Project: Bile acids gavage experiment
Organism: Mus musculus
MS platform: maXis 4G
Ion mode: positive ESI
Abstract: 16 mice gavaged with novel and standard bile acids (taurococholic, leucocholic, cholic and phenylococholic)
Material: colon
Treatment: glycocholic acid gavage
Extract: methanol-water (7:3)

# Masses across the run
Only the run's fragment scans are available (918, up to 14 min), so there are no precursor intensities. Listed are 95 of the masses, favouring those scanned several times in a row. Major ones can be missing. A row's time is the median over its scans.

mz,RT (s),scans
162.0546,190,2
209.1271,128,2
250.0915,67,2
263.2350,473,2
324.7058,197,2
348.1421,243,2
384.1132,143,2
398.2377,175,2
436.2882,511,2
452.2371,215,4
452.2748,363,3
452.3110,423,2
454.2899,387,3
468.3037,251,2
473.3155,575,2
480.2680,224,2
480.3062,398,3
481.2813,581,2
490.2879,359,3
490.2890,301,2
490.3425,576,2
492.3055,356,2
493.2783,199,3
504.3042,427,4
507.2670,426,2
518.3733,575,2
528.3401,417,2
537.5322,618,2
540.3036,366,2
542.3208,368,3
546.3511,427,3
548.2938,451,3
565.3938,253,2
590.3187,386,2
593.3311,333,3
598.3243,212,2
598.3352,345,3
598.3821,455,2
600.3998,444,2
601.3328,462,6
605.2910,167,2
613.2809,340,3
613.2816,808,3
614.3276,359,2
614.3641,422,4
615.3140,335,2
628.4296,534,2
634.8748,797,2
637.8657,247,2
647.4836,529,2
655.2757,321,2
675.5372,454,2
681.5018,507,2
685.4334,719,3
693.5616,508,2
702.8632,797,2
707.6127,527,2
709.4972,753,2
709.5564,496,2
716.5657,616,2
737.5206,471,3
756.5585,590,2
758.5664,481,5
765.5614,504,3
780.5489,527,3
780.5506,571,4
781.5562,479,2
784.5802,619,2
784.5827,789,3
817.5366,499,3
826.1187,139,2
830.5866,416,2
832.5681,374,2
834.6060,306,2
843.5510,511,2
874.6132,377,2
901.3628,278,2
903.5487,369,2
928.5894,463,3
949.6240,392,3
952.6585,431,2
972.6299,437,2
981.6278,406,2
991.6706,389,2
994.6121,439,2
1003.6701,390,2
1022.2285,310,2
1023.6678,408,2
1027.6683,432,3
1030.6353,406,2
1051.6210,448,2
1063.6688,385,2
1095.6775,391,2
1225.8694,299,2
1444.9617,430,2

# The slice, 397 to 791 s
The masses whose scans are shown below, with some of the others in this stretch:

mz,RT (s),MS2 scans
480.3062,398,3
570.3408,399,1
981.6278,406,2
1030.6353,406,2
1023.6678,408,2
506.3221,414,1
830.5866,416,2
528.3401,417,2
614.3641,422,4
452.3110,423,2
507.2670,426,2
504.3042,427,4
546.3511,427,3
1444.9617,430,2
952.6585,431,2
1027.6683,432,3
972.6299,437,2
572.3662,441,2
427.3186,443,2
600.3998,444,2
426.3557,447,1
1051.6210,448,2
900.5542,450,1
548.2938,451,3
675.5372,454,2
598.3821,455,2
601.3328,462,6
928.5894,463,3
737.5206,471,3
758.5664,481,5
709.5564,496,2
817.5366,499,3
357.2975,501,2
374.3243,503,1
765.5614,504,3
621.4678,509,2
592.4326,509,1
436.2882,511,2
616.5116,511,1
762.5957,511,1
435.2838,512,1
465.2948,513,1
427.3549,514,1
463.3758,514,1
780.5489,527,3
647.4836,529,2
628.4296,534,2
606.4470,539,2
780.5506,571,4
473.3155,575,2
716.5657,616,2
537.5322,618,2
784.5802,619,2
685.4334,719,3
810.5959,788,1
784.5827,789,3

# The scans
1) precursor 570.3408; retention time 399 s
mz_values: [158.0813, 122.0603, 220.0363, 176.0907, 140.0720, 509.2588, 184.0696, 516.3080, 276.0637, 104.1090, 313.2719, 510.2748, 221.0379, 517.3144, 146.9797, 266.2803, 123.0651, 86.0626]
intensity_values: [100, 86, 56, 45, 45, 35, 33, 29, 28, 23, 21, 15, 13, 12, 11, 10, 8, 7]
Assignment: Small ions: 158.0813 C7H12NO3+, 122.0603 C7H8NO+.

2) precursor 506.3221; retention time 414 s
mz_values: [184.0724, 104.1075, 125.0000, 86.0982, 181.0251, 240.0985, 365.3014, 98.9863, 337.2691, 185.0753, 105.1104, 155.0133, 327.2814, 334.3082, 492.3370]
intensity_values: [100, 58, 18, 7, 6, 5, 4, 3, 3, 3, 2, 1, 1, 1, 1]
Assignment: Fragments are those of a lysophosphatidylcholine. Mass fits LPC 17:2, C25H48NO7P, as [M+H]+.

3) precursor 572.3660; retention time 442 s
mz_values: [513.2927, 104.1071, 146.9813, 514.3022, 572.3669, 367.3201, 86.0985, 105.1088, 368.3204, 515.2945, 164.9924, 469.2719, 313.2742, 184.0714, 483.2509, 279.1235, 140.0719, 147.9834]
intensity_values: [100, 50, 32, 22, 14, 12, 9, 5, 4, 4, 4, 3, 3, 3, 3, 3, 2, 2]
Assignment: C28H56NNaO7P+; most likely C28H56NO7P as [M+Na]+. No structure assigned. Confidence 0.97. Likely class: Glycerophospholipids.

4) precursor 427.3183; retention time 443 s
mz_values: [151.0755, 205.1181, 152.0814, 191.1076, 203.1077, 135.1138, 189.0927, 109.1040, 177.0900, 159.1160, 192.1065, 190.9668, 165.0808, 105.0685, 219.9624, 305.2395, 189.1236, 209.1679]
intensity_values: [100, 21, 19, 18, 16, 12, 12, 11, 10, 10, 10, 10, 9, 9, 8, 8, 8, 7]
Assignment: Ion formula C28H43O3+; adduct and structure open. Confidence 0.98. Likely class: Prenol lipids.

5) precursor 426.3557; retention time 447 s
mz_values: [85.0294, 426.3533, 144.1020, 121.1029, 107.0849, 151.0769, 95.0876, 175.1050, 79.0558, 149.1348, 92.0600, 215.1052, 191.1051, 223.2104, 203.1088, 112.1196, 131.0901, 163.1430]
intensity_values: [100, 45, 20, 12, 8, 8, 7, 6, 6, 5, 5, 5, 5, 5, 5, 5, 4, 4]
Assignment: Ion formula C25H48NO4+; adduct and structure open. Confidence 0.99. Likely class: Fatty Acyls.

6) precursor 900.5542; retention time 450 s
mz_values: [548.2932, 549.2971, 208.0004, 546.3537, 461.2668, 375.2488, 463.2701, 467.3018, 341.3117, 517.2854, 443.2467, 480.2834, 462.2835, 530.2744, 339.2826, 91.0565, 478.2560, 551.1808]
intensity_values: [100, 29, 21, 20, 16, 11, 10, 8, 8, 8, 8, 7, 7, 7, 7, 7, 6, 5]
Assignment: Tentative composition C47H83NO13P+. Confidence 0.59.

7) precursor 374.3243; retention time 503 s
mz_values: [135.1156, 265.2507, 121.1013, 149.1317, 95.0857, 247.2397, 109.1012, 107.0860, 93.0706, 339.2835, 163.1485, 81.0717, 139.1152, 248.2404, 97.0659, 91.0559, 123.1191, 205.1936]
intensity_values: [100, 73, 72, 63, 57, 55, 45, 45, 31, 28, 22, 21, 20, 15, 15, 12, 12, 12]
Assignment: Ion formula C21H44NO4+; adduct and structure open.

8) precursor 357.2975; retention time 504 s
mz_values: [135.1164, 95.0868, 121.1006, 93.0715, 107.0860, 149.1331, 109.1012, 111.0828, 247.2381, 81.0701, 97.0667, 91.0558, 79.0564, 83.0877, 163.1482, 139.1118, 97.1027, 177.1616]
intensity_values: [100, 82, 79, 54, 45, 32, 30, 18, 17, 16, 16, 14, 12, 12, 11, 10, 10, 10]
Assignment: Lipid MG 18:1 (C21H40O4, [M+H]+), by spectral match. Class: monoacylglycerol.

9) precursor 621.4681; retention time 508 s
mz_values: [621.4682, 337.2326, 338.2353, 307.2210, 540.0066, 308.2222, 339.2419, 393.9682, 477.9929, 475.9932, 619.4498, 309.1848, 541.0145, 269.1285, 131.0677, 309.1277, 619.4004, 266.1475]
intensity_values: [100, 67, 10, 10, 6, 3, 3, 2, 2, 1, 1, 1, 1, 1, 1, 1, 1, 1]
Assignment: Tentative composition C35H66NaO7+. This scan alone may not settle the call.

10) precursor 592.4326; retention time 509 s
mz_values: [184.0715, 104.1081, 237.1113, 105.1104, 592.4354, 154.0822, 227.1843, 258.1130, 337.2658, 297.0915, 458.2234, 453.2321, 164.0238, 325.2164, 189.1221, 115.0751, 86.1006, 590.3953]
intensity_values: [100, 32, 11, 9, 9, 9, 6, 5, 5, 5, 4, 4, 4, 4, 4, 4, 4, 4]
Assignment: Tentative composition C31H63NO7P+. This scan alone may not settle the call.

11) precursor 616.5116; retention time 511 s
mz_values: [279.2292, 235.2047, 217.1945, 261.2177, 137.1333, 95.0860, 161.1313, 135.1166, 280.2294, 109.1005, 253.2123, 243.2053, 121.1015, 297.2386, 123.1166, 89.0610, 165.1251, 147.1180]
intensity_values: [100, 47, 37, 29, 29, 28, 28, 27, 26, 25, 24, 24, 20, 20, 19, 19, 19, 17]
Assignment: Tentative composition C35H70NO7+. This scan alone may not settle the call.

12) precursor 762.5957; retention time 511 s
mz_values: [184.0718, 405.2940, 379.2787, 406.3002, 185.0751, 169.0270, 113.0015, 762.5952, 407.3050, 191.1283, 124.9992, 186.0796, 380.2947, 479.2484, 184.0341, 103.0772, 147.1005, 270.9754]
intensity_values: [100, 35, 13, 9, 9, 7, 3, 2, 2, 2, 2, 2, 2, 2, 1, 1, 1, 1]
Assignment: Ion formula C42H85NO8P+; adduct and structure open.

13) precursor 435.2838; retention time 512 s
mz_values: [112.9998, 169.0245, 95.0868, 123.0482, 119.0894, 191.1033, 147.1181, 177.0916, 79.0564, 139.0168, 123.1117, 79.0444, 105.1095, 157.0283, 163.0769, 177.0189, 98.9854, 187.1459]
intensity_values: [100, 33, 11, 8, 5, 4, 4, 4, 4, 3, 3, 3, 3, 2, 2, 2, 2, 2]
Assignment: Tentative composition C22H44O6P+. This scan alone may not settle the call. Confidence 0.63.
Possible structures (probability):
- CCCCCCCCCCCCCCCCCC(=O)OCC(O)COP(=O)(O)OC as [M+H-H2O]+, p=0.15
- (4-octadecanoyloxy-3-oxobutyl)phosphonic acid, CCCCCCCCCCCCCCCCCC(=O)OCC(=O)CCP(=O)(O)O as [M+H]+, p=0.05
- 18-[hydroxy(methoxy)phosphoryl]oxyoctadecyl prop-2-enoate, C=CC(=O)OCCCCCCCCCCCCCCCCCCOP(=O)(O)OC as [M+H]+, p=0.03
- something else, p=0.77

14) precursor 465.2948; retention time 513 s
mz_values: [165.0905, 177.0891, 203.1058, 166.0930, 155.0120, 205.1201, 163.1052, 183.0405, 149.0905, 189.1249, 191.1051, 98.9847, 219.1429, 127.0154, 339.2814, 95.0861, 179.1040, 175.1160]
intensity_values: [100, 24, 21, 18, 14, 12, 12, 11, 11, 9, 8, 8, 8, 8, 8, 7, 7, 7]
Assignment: C23H46O7P+; most likely C23H45O7P as [M+H]+. No structure assigned. Confidence 0.88. Likely class: Glycerophospholipids. This scan alone may not settle the call.
Possible structures for C23H45O7P [M+H]+ (probability):
- CCCCCCCCC=CCCCCCCCC(=O)OCC(O)COP(=O)(O)OCC, p=0.42
- CCCCCCCCC=CCCCCCCCC(=O)OCC(O)COP(=O)(OC)OC, p=0.08
- something else, p=0.50

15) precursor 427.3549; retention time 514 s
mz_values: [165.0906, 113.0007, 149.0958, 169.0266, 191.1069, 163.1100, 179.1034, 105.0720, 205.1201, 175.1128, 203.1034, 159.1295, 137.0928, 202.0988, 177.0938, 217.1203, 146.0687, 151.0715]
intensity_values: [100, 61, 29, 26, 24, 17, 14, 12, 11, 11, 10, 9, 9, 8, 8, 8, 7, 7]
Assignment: Ion formula C29H47O2+; adduct and structure open.

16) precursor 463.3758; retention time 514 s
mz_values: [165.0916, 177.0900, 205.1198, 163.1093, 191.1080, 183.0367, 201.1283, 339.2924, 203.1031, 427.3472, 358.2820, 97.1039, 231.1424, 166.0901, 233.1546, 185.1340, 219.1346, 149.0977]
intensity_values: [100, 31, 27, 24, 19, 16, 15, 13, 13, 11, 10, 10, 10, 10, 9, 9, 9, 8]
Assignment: [M+H]+ of C29H50O4; a weak lead is Cc1c(C)c2c(c(C)c1O)CCC(C)(CCCC(C)CCCC(C)(O)CCCC(C)(C)O)O2 or something close to it.

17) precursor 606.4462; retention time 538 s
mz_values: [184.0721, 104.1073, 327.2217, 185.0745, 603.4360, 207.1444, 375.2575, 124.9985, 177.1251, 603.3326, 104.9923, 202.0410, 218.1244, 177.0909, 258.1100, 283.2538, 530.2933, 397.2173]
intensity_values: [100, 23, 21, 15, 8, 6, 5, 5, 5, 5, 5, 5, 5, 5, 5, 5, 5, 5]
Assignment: lysophosphatidylcholine; LPC 24:1; C32H64NO7P; [M+H]+.

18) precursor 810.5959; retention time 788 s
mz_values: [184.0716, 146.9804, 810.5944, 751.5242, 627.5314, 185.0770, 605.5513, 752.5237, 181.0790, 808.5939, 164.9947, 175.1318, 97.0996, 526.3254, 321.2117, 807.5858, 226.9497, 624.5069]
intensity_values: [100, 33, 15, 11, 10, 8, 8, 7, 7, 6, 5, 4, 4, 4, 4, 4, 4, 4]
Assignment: Ion formula C44H86NNaO8P+; adduct and structure open. Confidence 0.95. Likely class: Glycerophospholipids.

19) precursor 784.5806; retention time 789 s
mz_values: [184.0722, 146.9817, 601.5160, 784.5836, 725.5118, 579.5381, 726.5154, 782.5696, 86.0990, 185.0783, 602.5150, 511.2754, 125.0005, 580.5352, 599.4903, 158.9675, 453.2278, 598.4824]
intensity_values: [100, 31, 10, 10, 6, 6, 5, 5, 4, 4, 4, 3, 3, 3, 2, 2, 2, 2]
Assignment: Ion formula C44H83NO8P+; adduct and structure open. Confidence 0.97. Likely class: Glycerophospholipids.

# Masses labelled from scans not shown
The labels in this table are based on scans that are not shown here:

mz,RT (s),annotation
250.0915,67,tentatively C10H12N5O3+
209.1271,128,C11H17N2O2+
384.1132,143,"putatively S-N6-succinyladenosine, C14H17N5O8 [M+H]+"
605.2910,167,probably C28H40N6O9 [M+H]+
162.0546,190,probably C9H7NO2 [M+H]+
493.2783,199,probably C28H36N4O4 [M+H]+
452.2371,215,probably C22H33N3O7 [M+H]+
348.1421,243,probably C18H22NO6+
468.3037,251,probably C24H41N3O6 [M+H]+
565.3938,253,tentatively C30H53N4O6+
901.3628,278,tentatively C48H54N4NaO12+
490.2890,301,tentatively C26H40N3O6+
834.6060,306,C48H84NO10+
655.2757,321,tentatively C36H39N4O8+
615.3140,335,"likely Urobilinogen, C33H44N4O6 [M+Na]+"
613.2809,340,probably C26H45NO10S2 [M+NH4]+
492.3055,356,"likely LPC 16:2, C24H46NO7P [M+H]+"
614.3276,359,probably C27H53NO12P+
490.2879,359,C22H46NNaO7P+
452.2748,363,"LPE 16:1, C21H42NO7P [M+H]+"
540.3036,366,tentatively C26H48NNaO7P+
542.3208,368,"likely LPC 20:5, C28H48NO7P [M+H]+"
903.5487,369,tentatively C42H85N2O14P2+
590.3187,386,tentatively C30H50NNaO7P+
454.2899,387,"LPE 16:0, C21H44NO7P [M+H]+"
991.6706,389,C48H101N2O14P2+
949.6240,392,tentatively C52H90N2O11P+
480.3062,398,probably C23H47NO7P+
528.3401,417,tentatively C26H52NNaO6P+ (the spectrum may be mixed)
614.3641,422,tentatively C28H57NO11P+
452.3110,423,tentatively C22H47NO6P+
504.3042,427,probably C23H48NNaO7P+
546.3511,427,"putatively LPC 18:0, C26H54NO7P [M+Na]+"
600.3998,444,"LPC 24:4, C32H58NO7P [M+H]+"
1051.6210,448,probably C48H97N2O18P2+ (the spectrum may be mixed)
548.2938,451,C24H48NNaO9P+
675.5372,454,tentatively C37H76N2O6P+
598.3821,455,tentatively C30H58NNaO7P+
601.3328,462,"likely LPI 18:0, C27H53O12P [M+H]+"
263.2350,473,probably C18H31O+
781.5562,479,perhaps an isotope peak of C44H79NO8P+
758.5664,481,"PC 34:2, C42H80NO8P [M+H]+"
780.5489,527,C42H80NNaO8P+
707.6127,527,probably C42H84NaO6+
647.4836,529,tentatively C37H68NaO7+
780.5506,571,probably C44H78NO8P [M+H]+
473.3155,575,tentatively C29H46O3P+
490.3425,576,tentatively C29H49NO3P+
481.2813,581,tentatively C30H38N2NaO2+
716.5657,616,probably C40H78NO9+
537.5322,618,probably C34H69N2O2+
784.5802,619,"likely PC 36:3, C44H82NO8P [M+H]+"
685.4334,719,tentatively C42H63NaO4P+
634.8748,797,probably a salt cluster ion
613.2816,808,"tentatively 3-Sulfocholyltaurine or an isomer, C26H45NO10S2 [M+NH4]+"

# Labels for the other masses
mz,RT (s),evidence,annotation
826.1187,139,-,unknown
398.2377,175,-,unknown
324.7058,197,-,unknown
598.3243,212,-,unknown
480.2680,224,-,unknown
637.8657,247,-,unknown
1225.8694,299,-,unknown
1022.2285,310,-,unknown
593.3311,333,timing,probably [M+H]+ of the molecule that gives 615.3140 (likely Urobilinogen)
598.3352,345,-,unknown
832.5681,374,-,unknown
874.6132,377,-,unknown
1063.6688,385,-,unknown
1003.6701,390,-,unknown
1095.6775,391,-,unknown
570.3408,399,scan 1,unknown
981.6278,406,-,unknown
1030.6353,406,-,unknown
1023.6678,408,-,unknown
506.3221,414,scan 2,"LPC 17:2, C25H48NO7P [M+H]+"
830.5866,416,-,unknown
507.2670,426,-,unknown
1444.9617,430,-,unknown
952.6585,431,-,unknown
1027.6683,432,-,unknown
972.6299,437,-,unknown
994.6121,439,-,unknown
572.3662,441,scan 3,probably C28H56NO7P [M+Na]+
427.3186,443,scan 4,C28H43O3+
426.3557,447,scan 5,C25H48NO4+
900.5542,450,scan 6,tentatively C47H83NO13P+
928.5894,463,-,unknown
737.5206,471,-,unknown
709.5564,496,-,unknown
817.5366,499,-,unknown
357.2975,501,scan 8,"putatively MG 18:1, C21H40O4 [M+H]+"
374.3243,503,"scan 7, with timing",probably [M+NH4]+ of the molecule that gives 357.2975 (putatively MG 18:1)
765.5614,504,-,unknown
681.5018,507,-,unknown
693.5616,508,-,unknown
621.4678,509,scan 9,tentatively C35H66NaO7+
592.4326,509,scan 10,tentatively C31H63NO7P+
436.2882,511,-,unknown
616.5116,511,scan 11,tentatively C35H70NO7+
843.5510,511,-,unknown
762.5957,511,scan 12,probably C42H85NO8P+
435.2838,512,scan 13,tentatively C22H44O6P+
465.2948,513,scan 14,probably C23H45O7P [M+H]+
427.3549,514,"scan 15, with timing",probably [M+H-2H2O]+ of the molecule that gives 463.3758 (C29H50O4)
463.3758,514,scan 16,"tentatively Cc1c(C)c2c(c(C)c1O)CCC(C)(CCCC(C)CCCC(C)(O)CCCC(C)(C)O)O2 or an isomer, C29H50O4 [M+H]+"
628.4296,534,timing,probably [M+Na]+ of the molecule that gives 606.4470 (LPC 24:1)
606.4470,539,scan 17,"LPC 24:1, C32H64NO7P [M+H]+"
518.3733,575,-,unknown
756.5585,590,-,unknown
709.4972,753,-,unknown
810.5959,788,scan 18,C44H86NNaO8P+
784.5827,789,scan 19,C44H83NO8P+
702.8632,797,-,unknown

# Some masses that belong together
- At 335 s, 2 masses probably come from one molecule, likely Urobilinogen (C33H44N4O6): 615.3140 [M+Na]+ and 593.3311 [M+H]+.
- At 501 s, 2 masses probably come from one molecule, putatively MG 18:1 (C21H40O4): 357.2975 [M+H]+ and 374.3243 [M+NH4]+.
- At 514 s, 2 masses probably come from one molecule, tentatively Cc1c(C)c2c(c(C)c1O)CCC(C)(CCCC(C)CCCC(C)(O)CCCC(C)(C)O)O2 or an isomer (C29H50O4): 463.3758 [M+H]+ and 427.3549 [M+H-2H2O]+.
- At 539 s, 2 masses probably come from one molecule, LPC 24:1 (C32H64NO7P): 606.4470 [M+H]+ and 628.4296 [M+Na]+.